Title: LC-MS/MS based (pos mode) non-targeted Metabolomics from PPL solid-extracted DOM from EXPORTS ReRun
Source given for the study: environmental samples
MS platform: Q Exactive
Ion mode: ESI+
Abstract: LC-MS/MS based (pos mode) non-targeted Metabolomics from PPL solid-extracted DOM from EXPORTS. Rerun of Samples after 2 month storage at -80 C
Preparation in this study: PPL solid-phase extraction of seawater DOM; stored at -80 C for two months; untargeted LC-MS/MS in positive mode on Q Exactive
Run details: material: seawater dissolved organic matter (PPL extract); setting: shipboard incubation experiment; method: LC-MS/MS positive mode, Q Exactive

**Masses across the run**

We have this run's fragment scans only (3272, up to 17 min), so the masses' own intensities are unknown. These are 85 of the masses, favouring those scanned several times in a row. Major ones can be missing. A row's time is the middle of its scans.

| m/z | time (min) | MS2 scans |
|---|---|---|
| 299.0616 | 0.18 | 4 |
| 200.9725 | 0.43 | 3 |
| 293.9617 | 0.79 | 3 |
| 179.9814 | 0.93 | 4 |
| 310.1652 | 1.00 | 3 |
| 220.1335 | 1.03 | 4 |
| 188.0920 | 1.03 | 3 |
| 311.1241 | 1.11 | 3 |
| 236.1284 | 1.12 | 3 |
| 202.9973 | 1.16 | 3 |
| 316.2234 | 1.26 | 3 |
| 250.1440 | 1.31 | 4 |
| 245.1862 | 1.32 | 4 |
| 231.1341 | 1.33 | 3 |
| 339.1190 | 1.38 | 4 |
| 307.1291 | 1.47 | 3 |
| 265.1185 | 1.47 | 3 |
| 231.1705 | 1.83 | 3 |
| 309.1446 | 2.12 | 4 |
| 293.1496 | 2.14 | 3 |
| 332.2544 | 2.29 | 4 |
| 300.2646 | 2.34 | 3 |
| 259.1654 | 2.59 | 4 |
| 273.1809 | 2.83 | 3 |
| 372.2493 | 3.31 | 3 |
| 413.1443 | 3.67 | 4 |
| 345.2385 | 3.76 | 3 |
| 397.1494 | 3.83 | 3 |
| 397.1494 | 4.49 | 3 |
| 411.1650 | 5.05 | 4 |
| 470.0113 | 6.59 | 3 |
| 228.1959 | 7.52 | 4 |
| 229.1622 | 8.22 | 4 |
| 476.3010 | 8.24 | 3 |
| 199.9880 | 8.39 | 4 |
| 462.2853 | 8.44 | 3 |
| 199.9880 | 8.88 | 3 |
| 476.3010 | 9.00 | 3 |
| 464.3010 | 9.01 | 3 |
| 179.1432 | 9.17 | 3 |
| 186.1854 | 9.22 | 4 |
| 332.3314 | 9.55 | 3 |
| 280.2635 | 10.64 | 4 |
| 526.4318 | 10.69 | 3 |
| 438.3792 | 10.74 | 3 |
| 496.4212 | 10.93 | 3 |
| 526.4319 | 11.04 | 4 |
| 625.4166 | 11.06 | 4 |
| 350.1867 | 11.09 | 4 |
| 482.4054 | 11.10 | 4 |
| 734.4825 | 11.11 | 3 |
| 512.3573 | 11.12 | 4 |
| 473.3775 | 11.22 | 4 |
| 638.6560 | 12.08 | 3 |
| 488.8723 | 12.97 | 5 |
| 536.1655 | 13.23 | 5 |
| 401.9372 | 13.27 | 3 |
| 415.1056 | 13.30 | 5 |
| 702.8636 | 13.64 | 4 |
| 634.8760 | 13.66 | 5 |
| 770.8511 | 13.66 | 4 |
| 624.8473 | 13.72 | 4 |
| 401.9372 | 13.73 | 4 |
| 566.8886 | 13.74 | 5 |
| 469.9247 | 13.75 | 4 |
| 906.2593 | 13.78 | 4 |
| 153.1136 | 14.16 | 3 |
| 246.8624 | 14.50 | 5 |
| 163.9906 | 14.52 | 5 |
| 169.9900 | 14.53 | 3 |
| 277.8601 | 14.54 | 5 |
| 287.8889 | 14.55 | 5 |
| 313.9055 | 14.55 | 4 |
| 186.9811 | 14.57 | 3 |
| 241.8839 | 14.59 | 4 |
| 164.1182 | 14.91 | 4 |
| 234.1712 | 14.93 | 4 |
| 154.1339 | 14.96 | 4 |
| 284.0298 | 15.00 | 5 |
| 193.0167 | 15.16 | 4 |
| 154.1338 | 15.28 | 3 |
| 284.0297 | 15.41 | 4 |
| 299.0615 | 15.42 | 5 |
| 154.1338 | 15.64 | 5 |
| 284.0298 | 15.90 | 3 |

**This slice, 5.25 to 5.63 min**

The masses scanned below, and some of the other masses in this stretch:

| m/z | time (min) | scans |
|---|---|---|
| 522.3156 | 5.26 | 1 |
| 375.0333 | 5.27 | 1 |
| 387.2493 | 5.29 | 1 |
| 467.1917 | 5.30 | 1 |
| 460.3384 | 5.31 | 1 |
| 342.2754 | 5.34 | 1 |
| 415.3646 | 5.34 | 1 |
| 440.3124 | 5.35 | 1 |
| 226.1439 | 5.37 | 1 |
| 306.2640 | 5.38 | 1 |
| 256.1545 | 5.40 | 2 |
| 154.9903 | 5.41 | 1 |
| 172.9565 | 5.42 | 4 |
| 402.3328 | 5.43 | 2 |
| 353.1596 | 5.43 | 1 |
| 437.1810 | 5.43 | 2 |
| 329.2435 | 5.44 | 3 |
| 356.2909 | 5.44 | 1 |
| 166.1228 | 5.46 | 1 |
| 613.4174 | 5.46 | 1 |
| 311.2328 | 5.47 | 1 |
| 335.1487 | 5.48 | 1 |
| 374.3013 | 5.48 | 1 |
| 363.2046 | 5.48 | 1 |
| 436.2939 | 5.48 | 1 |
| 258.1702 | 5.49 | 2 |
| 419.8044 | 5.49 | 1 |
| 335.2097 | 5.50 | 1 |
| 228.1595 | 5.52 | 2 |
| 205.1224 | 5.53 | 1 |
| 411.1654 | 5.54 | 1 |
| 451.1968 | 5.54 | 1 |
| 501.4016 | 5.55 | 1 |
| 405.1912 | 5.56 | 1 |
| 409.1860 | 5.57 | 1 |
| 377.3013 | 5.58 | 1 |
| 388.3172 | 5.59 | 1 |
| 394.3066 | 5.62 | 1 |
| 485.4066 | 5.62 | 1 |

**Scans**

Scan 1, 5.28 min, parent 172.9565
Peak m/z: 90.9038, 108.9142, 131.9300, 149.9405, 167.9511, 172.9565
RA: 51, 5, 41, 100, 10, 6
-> Reads as inorganic or metal-containing ion.

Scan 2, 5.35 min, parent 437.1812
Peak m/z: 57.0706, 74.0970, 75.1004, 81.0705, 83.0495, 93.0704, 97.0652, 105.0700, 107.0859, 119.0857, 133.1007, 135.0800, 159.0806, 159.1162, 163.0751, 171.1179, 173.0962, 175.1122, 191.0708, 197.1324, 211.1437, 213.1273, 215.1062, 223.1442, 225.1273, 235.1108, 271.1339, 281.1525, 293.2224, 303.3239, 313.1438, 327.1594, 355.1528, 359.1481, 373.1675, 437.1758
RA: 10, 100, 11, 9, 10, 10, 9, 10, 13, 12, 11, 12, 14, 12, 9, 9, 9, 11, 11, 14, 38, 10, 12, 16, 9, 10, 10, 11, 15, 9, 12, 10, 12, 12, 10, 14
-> Tentative composition C22H29O9+. This scan alone may not settle the call.

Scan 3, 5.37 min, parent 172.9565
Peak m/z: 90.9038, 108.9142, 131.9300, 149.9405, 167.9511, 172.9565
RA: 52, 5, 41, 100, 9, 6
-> Reads as inorganic or metal-containing ion.

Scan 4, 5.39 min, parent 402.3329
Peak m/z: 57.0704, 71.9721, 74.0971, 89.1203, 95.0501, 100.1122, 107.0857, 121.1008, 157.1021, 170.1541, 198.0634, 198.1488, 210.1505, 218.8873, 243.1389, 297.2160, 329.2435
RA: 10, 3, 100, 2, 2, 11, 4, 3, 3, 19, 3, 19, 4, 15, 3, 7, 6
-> Fragments with one fitting formula: 170.1541 C10H20NO+, 100.1122 C6H14N+, 74.0971 C4H12N+, 57.0704 C4H9+. Formula candidates: C21H44N3O4+ 0.16.

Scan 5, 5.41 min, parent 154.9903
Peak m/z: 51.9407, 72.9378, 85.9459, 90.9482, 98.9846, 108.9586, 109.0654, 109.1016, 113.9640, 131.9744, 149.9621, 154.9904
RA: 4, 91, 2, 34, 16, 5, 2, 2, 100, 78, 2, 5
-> Reads as inorganic or metal-containing ion.

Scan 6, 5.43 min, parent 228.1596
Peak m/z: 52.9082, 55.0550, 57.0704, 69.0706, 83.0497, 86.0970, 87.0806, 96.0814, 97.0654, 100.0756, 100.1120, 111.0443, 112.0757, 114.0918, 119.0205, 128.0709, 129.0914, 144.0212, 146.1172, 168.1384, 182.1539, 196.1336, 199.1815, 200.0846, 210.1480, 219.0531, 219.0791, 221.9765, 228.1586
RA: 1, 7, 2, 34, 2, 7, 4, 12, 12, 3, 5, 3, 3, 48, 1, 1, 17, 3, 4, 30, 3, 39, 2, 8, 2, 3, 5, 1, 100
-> Losses from the precursor: CH4O to 196.1336, C2H4O2 to 168.1384. Fragments with one fitting formula: 168.1384 C10H18NO+, 129.0914 C7H13O2+, 114.0918 C6H12NO+, 112.0757 C6H10NO+, 111.0443 C6H7O2+, 100.1120 C6H14N+, 100.0756 C5H10NO+, 97.0654 C6H9O+, 96.0814 C6H10N+, 87.0806 C5H11O+, 86.0970 C5H12N+.

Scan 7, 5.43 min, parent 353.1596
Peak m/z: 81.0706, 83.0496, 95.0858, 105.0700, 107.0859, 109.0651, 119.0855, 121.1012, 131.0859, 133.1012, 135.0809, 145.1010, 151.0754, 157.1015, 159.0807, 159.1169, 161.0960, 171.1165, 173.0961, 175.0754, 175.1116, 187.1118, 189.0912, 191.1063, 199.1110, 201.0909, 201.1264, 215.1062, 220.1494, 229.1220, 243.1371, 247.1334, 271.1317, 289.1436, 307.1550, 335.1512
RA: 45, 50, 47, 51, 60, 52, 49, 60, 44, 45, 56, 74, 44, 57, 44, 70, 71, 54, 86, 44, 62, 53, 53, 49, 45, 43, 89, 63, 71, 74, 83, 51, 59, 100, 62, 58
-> Likely formula C18H24O7 ([M+H]+, ion C18H25O7+).
Assigned peaks:
  307.1550 C17H23O5+
  289.1436 C17H21O4+
  247.1334 C15H19O3+
  201.0909 C13H13O2+
  191.1063 C12H15O2+
  189.0912 C12H13O2+
  187.1118 C13H15O+
  175.1116 C12H15O+
  175.0754 C11H11O2+
  173.0961 C12H13O+
  171.1165 C13H15+
  161.0960 C11H13O+
  159.1169 C12H15+
  159.0807 C11H11O+
  157.1015 C12H13+
  151.0754 C9H11O2+
  145.1010 C11H13+
  135.0809 C9H11O+
  133.1012 C10H13+
  131.0859 C10H11+
  121.1012 C9H13+
  119.0855 C9H11+
  109.0651 C7H9O+
  107.0859 C8H11+
  105.0700 C8H9+
  95.0858 C7H11+
  83.0496 C5H7O+
  81.0706 C6H9+

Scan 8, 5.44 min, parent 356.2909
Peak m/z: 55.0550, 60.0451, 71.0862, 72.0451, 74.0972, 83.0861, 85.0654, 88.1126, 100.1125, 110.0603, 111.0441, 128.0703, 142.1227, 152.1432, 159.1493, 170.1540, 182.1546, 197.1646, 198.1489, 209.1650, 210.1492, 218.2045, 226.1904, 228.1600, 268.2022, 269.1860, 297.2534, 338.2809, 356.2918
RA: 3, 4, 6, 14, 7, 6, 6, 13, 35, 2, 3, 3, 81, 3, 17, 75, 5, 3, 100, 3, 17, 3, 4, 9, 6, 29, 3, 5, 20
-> The ion is C19H38N3O3+.
Assigned peaks:
  356.2918 C19H38N3O3+ (precursor)
  338.2809 C19H36N3O2+
  269.1860 C14H25N2O3+
  268.2022 C14H26N3O2+
  228.1600 C12H22NO3+
  210.1492 C12H20NO2+
  198.1489 C11H20NO2+
  182.1546 C11H20NO+
  170.1540 C10H20NO+
  159.1493 C8H19N2O+
  142.1227 C8H16NO+
  100.1125 C6H14N+
  88.1126 C5H14N+
  85.0654 C5H9O+
  83.0861 C6H11+
  74.0972 C4H12N+
  72.0451 C3H6NO+
  71.0862 C5H11+
  60.0451 C2H6NO+

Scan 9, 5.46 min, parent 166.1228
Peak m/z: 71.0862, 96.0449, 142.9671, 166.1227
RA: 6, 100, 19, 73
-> The ion is C10H16NO+.
Assigned peaks:
  166.1227 C10H16NO+ (precursor)
  96.0449 C5H6NO+
  71.0862 C5H11+

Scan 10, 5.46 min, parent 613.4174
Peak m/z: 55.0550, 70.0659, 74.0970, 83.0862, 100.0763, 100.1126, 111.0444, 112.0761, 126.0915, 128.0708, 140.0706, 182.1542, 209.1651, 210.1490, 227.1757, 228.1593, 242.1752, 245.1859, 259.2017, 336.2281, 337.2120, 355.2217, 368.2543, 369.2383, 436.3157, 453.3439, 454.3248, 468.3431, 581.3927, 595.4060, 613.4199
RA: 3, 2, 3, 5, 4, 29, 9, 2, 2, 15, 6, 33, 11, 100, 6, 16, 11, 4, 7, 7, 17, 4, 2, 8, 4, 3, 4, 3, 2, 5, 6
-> Likely formula C31H56N4O8 ([M+H]+, ion C31H57N4O8+). Class: Fatty Acyls.
Assigned peaks:
  613.4199 C31H57N4O8+ (precursor)
  259.2017 C13H27N2O3+
  242.1752 C13H24NO3+
  228.1593 C12H22NO3+
  227.1757 C12H23N2O2+
  210.1490 C12H20NO2+
  209.1651 C12H21N2O+
  182.1542 C11H20NO+
  140.0706 C7H10NO2+
  128.0708 C6H10NO2+
  111.0444 C6H7O2+
  100.1126 C6H14N+
  83.0862 C6H11+

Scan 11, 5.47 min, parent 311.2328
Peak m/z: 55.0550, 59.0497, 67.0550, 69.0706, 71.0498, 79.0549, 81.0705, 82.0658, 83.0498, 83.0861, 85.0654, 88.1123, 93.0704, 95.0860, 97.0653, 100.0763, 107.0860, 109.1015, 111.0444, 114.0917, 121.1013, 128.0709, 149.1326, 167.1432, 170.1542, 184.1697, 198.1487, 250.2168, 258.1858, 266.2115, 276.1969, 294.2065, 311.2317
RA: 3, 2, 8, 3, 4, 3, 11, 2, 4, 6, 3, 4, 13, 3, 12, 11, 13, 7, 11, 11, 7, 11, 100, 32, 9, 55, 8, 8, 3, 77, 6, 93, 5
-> Tentative composition C17H31N2O3+.
Assigned peaks:
  311.2317 C17H31N2O3+ (precursor)
  294.2065 C17H28NO3+
  276.1969 C17H26NO2+
  266.2115 C16H28NO2+
  250.2168 C16H28NO+
  198.1487 C11H20NO2+
  184.1697 C11H22NO+
  170.1542 C10H20NO+
  167.1432 C11H19O+
  149.1326 C11H17+
  128.0709 C6H10NO2+
  121.1013 C9H13+
  114.0917 C6H12NO+
  111.0444 C6H7O2+
  109.1015 C8H13+
  107.0860 C8H11+
  100.0763 C5H10NO+
  97.0653 C6H9O+
  93.0704 C7H9+
  88.1123 C5H14N+
  83.0861 C6H11+
  83.0498 C5H7O+
  81.0705 C6H9+
  67.0550 C5H7+

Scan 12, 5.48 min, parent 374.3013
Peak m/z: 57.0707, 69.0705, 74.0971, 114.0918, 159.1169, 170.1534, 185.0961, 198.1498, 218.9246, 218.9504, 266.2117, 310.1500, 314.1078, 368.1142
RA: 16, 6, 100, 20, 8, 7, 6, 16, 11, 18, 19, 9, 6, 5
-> The ion is C19H40N3O4+. Another ion of the same compound would help confirm this.
Assigned peaks:
  266.2117 C16H28NO2+
  198.1498 C11H20NO2+
  185.0961 C13H13O+
  159.1169 C12H15+
  114.0918 C6H12NO+
  74.0971 C4H12N+
  69.0705 C5H9+
  57.0707 C4H9+

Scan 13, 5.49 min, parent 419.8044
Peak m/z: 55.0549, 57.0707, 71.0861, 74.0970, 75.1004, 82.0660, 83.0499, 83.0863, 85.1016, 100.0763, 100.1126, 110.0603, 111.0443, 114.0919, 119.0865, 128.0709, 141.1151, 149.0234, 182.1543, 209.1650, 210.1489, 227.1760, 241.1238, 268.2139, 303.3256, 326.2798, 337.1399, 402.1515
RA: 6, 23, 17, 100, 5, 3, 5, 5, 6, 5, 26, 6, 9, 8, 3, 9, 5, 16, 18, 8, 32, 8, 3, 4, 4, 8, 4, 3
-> Fragments with one fitting formula: 149.0234 C8H5O3+, 128.0709 C6H10NO2+, 114.0919 C6H12NO+, 111.0443 C6H7O2+, 110.0603 C6H8NO+, 100.1126 C6H14N+, 85.1016 C6H13+, 74.0970 C4H12N+, 71.0861 C5H11+. Commonly read as 149.0234 (phthalate), though other structures fit.

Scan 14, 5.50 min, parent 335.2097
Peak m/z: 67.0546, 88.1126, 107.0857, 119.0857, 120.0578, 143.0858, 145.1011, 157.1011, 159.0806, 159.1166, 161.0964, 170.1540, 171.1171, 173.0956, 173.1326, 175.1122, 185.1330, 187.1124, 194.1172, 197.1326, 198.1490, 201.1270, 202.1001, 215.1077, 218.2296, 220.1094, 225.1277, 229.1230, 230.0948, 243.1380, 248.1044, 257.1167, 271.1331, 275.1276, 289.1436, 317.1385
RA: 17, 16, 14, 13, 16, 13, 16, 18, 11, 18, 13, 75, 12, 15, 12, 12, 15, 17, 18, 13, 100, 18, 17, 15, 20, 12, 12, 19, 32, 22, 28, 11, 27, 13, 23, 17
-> Fragments with one fitting formula: 173.1326 C13H17+, 171.1171 C13H15+, 170.1540 C10H20NO+, 159.0806 C11H11O+, 143.0858 C11H11+, 119.0857 C9H11+, 107.0857 C8H11+, 88.1126 C5H14N+, 67.0546 C5H7+.

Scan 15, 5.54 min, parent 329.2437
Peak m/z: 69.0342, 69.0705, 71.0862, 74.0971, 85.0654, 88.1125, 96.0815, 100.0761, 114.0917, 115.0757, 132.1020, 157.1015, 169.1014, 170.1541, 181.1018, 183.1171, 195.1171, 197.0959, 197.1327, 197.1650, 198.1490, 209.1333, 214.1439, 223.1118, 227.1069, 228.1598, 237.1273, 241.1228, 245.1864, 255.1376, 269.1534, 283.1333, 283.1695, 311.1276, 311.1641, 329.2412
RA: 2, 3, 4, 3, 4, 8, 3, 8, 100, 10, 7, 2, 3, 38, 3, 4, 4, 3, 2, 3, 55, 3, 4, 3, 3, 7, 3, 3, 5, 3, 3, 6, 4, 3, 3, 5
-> Likely formula C17H32N2O4 ([M+H]+, ion C17H33N2O4+).
Assigned peaks:
  329.2412 C17H33N2O4+ (precursor)
  245.1864 C12H25N2O3+
  228.1598 C12H22NO3+
  214.1439 C11H20NO3+
  198.1490 C11H20NO2+
  170.1541 C10H20NO+
  132.1020 C6H14NO2+
  115.0757 C6H11O2+
  114.0917 C6H12NO+
  100.0761 C5H10NO+
  88.1125 C5H14N+
  85.0654 C5H9O+
  71.0862 C5H11+

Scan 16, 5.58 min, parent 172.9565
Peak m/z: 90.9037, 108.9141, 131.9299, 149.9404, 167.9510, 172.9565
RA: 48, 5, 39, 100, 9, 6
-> Reads as inorganic or metal-containing ion.

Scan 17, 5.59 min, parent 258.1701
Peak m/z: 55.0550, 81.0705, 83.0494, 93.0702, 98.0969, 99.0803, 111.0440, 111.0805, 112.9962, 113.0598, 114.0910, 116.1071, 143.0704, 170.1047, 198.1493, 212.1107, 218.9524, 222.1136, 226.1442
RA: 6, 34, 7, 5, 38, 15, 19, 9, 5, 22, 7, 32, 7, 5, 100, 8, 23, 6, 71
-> Likely formula C13H23NO4 ([M+H]+, ion C13H24NO4+).
Assigned peaks:
  226.1442 C12H20NO3+
  198.1493 C11H20NO2+
  143.0704 C7H11O3+
  116.1071 C6H14NO+
  114.0910 C6H12NO+
  113.0598 C6H9O2+
  111.0805 C7H11O+
  111.0440 C6H7O2+
  99.0803 C6H11O+
  98.0969 C6H12N+
  93.0702 C7H9+
  83.0494 C5H7O+
  81.0705 C6H9+
  55.0550 C4H7+

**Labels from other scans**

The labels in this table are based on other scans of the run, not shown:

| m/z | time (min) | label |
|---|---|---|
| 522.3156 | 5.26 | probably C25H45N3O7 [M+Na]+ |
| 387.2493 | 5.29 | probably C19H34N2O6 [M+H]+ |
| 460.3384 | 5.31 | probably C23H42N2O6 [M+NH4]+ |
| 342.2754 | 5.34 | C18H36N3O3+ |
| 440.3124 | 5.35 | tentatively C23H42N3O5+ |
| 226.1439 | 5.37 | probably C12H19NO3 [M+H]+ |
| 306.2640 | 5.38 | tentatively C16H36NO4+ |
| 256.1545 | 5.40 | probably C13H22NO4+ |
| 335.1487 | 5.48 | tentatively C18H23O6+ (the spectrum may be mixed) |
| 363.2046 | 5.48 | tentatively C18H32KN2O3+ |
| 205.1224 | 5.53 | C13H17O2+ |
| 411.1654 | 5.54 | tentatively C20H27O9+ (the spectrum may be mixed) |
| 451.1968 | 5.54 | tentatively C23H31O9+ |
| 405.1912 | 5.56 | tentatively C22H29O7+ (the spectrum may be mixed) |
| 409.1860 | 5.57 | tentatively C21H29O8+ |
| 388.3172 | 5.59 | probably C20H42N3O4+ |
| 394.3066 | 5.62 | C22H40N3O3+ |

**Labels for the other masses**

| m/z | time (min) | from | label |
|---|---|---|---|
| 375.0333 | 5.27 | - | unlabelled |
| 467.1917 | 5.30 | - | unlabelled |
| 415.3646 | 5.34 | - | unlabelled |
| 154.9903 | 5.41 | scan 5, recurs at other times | probably an inorganic or metal-containing ion (perhaps background, or a peak's tail) |
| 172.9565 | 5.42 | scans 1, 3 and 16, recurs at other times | probably an inorganic or metal-containing ion (perhaps background, or a peak's tail) |
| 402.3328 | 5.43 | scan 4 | unlabelled |
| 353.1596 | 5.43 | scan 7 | probably C18H24O7 [M+H]+ |
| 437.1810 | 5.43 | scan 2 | tentatively C22H29O9+ |
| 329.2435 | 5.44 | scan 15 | probably C17H32N2O4 [M+H]+ |
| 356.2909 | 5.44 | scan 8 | C19H38N3O3+ |
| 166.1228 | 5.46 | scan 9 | C10H16NO+ |
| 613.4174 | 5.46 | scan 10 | probably C31H56N4O8 [M+H]+ |
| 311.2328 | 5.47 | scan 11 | tentatively C17H31N2O3+ |
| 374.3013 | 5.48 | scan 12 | probably C19H40N3O4+ |
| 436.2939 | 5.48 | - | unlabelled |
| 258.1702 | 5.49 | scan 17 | probably C13H23NO4 [M+H]+ |
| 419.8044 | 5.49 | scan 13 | unlabelled |
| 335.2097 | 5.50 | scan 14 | unlabelled |
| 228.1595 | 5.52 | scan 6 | unlabelled |
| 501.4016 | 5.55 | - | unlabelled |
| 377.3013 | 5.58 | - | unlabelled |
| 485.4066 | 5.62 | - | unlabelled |